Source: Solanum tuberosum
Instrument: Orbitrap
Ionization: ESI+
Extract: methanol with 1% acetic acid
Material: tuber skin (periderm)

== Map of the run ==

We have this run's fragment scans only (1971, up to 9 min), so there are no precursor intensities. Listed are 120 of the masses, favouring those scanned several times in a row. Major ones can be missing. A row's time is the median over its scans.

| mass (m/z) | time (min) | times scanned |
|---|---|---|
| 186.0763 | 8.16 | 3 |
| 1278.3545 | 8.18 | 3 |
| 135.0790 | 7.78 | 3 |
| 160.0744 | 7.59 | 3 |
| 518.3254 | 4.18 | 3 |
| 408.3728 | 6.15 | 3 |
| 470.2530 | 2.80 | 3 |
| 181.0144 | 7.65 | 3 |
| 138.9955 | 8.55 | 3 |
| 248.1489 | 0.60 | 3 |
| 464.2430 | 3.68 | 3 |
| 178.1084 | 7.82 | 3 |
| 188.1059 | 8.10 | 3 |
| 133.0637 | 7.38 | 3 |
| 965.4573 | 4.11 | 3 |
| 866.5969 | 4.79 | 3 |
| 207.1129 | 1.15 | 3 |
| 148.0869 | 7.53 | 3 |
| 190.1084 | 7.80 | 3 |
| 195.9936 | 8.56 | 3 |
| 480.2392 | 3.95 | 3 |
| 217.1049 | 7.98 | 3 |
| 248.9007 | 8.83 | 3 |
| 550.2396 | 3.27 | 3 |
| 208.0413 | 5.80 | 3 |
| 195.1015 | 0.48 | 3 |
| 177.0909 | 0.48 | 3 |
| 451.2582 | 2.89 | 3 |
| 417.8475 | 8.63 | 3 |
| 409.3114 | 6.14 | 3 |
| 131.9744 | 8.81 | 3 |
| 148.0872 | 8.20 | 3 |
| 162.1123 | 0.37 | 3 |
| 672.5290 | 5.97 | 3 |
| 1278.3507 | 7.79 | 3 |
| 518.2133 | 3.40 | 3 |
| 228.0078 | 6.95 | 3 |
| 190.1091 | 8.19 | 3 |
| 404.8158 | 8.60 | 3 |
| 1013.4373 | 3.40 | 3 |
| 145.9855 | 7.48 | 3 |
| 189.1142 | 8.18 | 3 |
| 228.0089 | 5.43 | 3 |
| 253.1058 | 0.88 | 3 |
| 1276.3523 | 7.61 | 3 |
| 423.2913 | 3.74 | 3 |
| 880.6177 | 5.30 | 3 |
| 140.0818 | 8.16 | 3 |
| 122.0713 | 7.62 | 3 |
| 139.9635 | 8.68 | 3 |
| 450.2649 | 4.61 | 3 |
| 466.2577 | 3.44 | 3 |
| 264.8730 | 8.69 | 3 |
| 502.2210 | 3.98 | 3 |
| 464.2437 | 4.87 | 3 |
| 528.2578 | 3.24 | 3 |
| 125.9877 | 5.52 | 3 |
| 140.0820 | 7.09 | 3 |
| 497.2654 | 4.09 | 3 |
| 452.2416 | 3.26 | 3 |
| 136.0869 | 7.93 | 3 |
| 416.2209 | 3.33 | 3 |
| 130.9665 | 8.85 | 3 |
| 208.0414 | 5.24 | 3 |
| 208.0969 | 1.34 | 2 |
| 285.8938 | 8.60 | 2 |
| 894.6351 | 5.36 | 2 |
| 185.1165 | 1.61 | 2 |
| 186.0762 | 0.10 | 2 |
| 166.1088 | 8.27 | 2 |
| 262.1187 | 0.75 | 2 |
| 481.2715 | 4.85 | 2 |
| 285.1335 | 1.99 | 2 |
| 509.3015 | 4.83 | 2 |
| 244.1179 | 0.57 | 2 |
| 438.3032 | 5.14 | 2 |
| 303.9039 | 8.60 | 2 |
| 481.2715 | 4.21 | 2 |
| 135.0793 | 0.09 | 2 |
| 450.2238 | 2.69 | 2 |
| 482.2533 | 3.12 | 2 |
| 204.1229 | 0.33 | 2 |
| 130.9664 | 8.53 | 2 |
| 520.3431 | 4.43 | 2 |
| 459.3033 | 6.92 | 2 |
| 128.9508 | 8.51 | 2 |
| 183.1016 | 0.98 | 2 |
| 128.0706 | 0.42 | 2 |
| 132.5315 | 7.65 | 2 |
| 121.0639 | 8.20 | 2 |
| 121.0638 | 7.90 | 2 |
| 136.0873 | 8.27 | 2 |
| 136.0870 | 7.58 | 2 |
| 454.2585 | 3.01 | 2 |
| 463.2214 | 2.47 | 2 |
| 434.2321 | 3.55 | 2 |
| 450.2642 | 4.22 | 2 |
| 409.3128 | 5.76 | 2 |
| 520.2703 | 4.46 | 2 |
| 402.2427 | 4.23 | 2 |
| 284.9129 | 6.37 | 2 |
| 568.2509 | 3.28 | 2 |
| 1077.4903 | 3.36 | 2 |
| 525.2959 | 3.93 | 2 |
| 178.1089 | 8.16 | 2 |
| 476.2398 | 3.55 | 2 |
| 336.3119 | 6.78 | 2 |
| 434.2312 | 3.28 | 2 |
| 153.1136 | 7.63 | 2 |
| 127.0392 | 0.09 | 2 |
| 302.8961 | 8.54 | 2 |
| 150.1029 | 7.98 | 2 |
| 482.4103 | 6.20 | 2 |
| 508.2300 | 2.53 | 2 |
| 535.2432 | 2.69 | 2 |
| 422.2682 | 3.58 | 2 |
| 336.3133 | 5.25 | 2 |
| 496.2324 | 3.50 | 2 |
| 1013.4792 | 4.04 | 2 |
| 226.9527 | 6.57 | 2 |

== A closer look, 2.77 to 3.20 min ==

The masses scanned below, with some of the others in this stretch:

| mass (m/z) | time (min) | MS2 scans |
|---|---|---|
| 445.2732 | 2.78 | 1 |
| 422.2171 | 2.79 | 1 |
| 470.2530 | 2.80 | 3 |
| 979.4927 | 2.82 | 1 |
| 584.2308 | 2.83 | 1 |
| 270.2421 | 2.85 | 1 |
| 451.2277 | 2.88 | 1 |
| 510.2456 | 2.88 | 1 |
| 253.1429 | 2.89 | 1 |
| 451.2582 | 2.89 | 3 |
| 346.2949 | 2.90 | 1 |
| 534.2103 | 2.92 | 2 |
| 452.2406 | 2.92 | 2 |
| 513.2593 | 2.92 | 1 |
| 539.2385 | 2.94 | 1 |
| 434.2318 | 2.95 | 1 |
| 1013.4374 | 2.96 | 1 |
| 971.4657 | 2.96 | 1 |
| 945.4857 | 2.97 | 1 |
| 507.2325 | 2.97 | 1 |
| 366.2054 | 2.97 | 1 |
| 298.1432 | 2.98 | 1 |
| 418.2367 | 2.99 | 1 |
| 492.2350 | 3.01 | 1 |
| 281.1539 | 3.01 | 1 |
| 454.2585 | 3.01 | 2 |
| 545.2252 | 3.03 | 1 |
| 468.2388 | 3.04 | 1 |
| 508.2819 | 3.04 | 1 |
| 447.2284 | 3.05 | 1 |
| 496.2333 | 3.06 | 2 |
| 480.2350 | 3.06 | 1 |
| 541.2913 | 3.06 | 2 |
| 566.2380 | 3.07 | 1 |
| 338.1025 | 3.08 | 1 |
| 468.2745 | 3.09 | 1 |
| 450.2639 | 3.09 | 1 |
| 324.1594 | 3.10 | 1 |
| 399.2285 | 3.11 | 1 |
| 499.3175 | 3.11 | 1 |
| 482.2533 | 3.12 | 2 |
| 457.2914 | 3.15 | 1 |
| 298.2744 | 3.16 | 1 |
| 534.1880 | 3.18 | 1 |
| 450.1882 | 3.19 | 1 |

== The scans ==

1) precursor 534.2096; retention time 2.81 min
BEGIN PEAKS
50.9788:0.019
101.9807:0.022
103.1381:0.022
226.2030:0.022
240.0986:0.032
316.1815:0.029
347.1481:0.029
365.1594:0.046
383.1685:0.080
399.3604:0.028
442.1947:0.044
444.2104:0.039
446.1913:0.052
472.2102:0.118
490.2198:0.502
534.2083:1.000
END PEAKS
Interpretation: Assigned product ions: 490.2198 C27H33NNaO6+, 472.2102 C27H31NNaO5+. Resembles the [M+Na]+ spectrum of Cytochalasine (CC1CC=CC2C3OC3(C)C(C)C3C(Cc4ccccc4)N=C(O)C23OC(=O)OC=CC(C)(O)C1=O, m/z 518.2149); the precursor differs by +O. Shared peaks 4, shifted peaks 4. Ion C28H33NNaO8+, neutral C28H33NO8. Likely change: an extra oxygen (hydroxylated or oxidized form). Treat the relationship as a lead only.

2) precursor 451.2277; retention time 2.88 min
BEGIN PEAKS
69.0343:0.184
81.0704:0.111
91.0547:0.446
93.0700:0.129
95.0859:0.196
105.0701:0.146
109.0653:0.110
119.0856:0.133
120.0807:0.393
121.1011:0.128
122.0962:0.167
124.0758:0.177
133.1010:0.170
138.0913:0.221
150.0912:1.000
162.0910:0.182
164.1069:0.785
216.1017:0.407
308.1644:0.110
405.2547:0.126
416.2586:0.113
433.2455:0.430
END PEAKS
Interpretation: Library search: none. Ranked ion formulas (unconfirmed): C19H35N2O10+ 0.11. Low-mass fragments fit 133.1010 C10H13+, 120.0807 C8H10N+, 95.0859 C7H11+, 91.0547 C7H7+, 69.0343 C4H5O+.

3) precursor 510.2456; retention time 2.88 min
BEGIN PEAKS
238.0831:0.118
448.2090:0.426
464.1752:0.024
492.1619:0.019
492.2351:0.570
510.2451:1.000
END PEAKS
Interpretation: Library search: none. Ranked ion formulas (unconfirmed): C27H37NNaO7+ 0.83; C24H36N3O9+ 0.15. If right, neutral C27H37NO7, [M+Na]+. Under C27H37NNaO7+: peaks explained: 492.2351 C27H35NNaO6+, 448.2090 C25H31NNaO5+, 238.0831 C13H13NNaO2+. Losses from the precursor: H2O to 492.2351.

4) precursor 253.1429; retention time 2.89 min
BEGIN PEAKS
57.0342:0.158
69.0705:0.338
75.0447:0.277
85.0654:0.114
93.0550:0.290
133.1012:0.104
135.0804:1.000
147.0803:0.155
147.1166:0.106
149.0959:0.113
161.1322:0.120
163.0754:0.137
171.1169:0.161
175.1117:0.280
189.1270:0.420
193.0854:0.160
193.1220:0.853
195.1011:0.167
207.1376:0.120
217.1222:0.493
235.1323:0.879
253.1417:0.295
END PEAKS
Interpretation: Peaks explained: 235.1323 C14H19O3+, 217.1222 C14H17O2+, 193.1220 C12H17O2+, 189.1270 C13H17O+, 135.0804 C9H11O+, 69.0705 C5H9+. C14H21O4+; most likely C14H20O4 as [M+H]+. No structure assigned. Confidence 0.91.

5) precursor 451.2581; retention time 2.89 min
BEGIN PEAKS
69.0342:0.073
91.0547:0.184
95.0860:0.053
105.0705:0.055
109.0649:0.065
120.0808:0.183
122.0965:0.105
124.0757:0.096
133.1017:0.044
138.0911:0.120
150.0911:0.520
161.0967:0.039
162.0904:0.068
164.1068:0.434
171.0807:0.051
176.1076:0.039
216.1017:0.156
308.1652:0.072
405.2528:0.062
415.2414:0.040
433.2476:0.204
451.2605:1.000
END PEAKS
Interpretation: Fragment formulas: 433.2476 C27H33N2O3+, 164.1068 C10H14NO+, 150.0911 C9H12NO+. The ion is C27H35N2O4+. Confidence 0.99.

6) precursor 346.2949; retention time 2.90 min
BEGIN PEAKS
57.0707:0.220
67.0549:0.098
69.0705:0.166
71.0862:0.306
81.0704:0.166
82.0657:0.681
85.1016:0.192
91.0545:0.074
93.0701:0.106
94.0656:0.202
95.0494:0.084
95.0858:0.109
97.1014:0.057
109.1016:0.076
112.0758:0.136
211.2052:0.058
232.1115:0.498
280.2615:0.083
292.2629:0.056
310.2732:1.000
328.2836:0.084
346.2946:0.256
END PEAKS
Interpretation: Fragments: 310.2732 C19H36NO2+, 82.0657 C5H8N+, 71.0862 C5H11+, 57.0707 C4H9+. C19H40NO4+; most likely C19H39NO4 as [M+H]+. No structure assigned. Confidence 0.97.

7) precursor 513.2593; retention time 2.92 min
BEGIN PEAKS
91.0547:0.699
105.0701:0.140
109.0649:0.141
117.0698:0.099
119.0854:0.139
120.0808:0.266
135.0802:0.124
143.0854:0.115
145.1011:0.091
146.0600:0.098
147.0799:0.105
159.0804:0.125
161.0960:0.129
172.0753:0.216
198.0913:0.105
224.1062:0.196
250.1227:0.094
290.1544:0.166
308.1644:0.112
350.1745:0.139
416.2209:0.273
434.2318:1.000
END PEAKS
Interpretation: Assigned ions: 290.1544 C20H20NO+, 172.0753 C11H10NO+, 120.0808 C8H10N+, 91.0547 C7H7+. C28H37N2O7+; most likely C28H33NO7 as [M+NH4]+. No structure assigned. Confidence 0.99.
Structure candidates for C28H33NO7 [M+NH4]+, most likely first:
  CC1=C(C)C2C(Cc3ccccc3)NC(=O)C23OC(=O)OC=CC(C)(O)C(=O)C(C)CC=CC3C1O: 8%
  Cytochalasine, CC1CC=CC2C3OC3(C)C(C)C3C(Cc4ccccc4)NC(=O)C23OC(=O)OC=CC(C)(O)C1=O: 7%
  something else: 85%

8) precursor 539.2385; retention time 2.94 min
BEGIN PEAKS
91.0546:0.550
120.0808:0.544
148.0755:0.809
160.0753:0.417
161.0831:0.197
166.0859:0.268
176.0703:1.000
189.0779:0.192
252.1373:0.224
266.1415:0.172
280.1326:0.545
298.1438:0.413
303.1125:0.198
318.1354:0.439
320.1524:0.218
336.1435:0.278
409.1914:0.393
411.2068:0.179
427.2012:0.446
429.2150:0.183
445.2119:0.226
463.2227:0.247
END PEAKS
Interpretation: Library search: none. No confident formula. Low-mass fragments fit 120.0808 C8H10N+, 91.0546 C7H7+.

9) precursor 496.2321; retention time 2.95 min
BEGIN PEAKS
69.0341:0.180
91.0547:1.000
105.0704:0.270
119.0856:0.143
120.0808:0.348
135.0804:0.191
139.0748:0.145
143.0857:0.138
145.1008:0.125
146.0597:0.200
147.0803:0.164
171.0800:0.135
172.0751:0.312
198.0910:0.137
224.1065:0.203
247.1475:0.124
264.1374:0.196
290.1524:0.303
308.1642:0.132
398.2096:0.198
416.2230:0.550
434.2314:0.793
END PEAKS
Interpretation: Fragment formulas: 416.2230 C27H30NO3+, 91.0547 C7H7+. [M+H]+ of C28H33NO7; probably Cytochalasine, CC1CC=CC2C3OC3(C)C(C)C3C(Cc4ccccc4)NC(=O)C23OC(=O)OC=CC(C)(O)C1=O or a near isomer. Confidence 0.75.
Structure candidates for C28H33NO7 [M+H]+, most likely first:
  Cytochalasine, CC1CC=CC2C3OC3(C)C(C)C3C(Cc4ccccc4)NC(=O)C23OC(=O)OC=CC(C)(O)C1=O: 16%
  CC1=C(C)C2C(Cc3ccccc3)NC(=O)C23OC(=O)OC=CC(C)(O)C(=O)C(C)CC=CC3C1O: 16%
  something else: 68%

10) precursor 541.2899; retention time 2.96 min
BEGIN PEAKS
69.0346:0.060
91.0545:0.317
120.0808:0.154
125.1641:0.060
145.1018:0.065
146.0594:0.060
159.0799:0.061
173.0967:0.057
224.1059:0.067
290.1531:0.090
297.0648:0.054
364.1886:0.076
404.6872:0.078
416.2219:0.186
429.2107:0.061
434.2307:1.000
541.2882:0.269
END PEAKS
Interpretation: Fragment formulas: 416.2219 C27H30NO3+, 290.1531 C20H20NO+, 159.0799 C11H11O+, 145.1018 C11H13+, 120.0808 C8H10N+, 91.0545 C7H7+. C30H41N2O7+; most likely C30H37NO7 as [M+NH4]+. No structure assigned. Confidence 0.82.

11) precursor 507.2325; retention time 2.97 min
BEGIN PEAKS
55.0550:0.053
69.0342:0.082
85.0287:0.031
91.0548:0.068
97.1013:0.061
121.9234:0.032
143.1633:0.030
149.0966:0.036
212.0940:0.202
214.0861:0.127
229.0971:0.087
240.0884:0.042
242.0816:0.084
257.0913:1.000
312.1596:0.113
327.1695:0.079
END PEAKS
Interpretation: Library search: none. No confident formula. Low-mass fragments fit 97.1013 C7H13+, 91.0548 C7H7+, 69.0342 C4H5O+, 55.0550 C4H7+.

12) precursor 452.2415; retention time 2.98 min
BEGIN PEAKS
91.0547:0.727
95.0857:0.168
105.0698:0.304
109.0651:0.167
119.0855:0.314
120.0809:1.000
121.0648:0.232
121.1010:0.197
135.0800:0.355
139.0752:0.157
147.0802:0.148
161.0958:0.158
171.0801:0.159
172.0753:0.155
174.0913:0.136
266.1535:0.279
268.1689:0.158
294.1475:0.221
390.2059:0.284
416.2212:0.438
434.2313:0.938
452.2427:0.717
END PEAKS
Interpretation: Ion formula probably C27H34NO5+. This ion alone may not settle the call. Confidence 0.81.

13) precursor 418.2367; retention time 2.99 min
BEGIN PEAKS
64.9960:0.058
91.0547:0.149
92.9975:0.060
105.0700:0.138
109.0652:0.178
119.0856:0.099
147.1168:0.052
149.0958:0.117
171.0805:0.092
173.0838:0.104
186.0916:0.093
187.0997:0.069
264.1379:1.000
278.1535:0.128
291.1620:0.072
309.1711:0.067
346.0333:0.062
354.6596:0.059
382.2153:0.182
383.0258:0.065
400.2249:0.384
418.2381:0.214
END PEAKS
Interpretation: Fragments: 382.2153 C27H28NO+, 264.1379 C18H18NO+, 109.0652 C7H9O+. Ion formula probably C27H32NO3+. Confidence 0.88.

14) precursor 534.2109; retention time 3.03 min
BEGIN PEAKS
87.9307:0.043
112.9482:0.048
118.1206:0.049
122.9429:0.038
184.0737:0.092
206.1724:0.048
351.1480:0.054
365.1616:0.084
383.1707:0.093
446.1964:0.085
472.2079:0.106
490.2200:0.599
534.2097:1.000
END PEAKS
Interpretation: Assigned product ions: 490.2200 C27H33NNaO6+, 365.1616 C19H25O7+. C28H33NNaO8+; most likely C28H33NO8 as [M+Na]+. No structure assigned. Confidence 0.88.
Structure candidates for C28H33NO8 [M+Na]+, most likely first:
  Scoparasin C, CC1CC=CC2C3OC3(C)C(C)C3C(Cc4ccc(O)cc4)NC(=O)C23OC(=O)OC=CC(C)(O)C1=O: 19%
  something else: 81%

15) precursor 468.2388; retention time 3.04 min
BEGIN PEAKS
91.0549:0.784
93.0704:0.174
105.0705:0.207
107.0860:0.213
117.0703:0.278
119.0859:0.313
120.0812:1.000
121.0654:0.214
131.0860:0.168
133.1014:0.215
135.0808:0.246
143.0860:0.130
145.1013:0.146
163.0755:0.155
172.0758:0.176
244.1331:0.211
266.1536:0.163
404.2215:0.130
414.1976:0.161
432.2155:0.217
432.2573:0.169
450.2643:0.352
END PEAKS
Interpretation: Assigned product ions: 432.2155 C27H30NO4+, 135.0808 C9H11O+, 120.0812 C8H10N+, 119.0859 C9H11+, 117.0703 C9H9+, 91.0549 C7H7+. C27H34NO6+; most likely C27H33NO6 as [M+H]+. No structure assigned. Confidence 0.72.

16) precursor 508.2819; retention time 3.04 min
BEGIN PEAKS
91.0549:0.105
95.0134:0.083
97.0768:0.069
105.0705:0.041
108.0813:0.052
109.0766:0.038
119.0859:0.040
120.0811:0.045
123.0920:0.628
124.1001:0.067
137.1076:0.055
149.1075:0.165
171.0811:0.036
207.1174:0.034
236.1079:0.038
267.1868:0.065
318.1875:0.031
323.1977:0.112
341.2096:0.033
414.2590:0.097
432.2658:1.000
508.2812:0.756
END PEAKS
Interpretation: Peaks explained: 323.1977 C18H23N6+, 149.1075 C9H13N2+, 123.0920 C7H11N2+, 91.0549 C7H7+. Ion formula probably C30H34N7O+. Confidence 0.51.

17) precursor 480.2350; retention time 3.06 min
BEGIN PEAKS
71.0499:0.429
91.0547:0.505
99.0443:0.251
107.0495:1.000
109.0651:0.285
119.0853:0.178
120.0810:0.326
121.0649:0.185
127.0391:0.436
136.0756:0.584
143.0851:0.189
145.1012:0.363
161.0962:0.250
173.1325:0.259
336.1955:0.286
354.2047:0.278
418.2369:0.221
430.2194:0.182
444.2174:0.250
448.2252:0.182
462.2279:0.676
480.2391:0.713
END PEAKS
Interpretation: Assigned product ions: 462.2279 C28H32NO5+, 136.0756 C8H10NO+, 107.0495 C7H7O+, 91.0547 C7H7+. C28H34NO6+; most likely C28H33NO6 as [M+H]+. No structure assigned. Confidence 0.75.

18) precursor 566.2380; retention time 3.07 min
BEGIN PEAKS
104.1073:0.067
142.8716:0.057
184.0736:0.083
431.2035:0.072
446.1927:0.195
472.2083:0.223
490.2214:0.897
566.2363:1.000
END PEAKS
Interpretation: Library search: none. Ranked ion formulas (unconfirmed): C24H41NO12P+ 0.09. Low-mass fragments fit 104.1073 C5H14NO+.

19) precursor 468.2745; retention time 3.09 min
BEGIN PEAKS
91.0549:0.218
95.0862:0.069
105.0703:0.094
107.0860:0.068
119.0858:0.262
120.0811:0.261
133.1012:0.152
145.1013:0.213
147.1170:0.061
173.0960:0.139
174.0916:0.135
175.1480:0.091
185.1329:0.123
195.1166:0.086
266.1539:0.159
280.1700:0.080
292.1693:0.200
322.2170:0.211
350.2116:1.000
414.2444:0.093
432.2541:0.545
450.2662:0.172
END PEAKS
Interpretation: Assigned product ions: 432.2541 C28H34NO3+, 350.2116 C23H28NO2+, 120.0811 C8H10N+, 119.0858 C9H11+. C28H38NO5+; most likely C28H37NO5 as [M+H]+. No structure assigned. Confidence 0.83.

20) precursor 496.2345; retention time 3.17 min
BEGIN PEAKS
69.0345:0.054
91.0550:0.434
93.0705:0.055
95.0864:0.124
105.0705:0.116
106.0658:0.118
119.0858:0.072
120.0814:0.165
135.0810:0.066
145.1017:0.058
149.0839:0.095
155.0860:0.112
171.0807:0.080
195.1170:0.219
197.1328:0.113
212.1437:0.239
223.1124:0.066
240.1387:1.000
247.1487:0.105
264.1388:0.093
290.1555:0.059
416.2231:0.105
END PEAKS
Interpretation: Assigned product ions: 240.1387 C16H18NO+, 212.1437 C15H18N+, 91.0550 C7H7+. C28H34NO7+; most likely C28H33NO7 as [M+H]+. No structure assigned. Confidence 0.96.
Structure candidates for C28H33NO7 [M+H]+, most likely first:
  CC1=C(C)C2C(Cc3ccccc3)NC(=O)C23OC(=O)OC=CC(C)(O)C(=O)C(C)CC=CC3C1O: 22%
  Cytochalasine, CC1CC=CC2C3OC3(C)C(C)C3C(Cc4ccccc4)NC(=O)C23OC(=O)OC=CC(C)(O)C1=O: 13%
  something else: 65%

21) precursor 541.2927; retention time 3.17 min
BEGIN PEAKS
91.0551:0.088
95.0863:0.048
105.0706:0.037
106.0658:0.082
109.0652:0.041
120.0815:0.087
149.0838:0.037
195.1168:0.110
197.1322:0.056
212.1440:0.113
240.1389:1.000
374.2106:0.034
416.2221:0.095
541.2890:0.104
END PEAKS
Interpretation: Peaks explained: 240.1389 C16H18NO+, 212.1440 C15H18N+. Ion formula probably C30H41N2O7+. Confidence 0.54.
Structure candidates for C30H37NO7 [M+NH4]+, most likely first:
  19,20-Epoxycytochalasin Q, CC(=O)OC1C2OC2C(C)(O)C(=O)C(C)CC=CC2C3OC3(C)C(C)C3C(Cc4ccccc4)NC(=O)C213: 7%
  19,20-Epoxycytochalasin D, C=C1C(C)C2C(Cc3ccccc3)NC(=O)C23C(C=CCC(C)C(=O)C(C)(O)C2OC2C3OC(C)=O)C1O: 4%
  something else: 89%

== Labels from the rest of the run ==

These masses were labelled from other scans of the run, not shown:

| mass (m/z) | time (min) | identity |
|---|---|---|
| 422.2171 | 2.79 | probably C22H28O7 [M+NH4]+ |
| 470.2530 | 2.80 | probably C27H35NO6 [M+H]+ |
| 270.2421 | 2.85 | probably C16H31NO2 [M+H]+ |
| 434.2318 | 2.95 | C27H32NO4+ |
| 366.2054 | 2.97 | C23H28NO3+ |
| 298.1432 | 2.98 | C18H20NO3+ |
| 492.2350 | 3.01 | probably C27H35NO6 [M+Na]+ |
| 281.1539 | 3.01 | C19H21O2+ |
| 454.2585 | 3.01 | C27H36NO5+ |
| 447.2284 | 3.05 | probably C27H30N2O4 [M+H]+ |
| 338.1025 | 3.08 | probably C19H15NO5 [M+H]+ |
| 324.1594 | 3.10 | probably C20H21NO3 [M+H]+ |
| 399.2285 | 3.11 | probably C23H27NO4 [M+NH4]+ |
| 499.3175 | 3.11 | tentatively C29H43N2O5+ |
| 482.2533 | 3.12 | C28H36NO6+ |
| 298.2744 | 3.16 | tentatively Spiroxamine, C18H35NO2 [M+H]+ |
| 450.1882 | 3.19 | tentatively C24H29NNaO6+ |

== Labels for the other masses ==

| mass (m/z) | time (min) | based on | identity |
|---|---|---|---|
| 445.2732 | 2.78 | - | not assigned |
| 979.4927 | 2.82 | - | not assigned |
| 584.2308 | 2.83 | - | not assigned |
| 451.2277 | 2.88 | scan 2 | not assigned |
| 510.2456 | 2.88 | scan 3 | not assigned |
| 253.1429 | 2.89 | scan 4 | probably C14H20O4 [M+H]+ |
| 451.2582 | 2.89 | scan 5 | C27H35N2O4+ |
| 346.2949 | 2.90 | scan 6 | probably C19H39NO4 [M+H]+ |
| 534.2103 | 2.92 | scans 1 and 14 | probably C28H33NO8 [M+Na]+ |
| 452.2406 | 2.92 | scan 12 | tentatively C27H34NO5+ |
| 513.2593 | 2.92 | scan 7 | probably C28H33NO7 [M+NH4]+ |
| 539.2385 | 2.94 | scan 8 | not assigned |
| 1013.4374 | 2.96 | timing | probably [2M+Na]+ of the molecule that gives 513.2593 (C28H33NO7) |
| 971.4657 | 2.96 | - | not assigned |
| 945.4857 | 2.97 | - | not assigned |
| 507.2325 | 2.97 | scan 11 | not assigned |
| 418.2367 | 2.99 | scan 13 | tentatively C27H32NO3+ |
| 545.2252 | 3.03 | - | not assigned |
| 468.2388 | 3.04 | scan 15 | probably C27H33NO6 [M+H]+ |
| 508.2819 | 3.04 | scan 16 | tentatively C30H34N7O+ |
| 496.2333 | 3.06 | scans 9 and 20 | likely Cytochalasine or an isomer, C28H33NO7 [M+H]+ |
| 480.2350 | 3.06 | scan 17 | probably C28H33NO6 [M+H]+ |
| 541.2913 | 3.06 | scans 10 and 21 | probably C30H37NO7 [M+NH4]+ |
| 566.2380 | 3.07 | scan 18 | not assigned |
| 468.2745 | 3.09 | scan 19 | probably C28H37NO5 [M+H]+ |
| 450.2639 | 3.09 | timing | probably [M+H-H2O]+ of the molecule that gives 468.2745 (C28H37NO5) |
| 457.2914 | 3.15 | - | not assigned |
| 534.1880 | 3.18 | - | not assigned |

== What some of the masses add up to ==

- At 2.92 min, 2 masses probably come from one molecule, C28H33NO7: 513.2593 [M+NH4]+ and 1013.4374 [2M+Na]+.
- At 3.09 min, 2 masses probably come from one molecule, C28H37NO5: 468.2745 [M+H]+ and 450.2639 [M+H-H2O]+.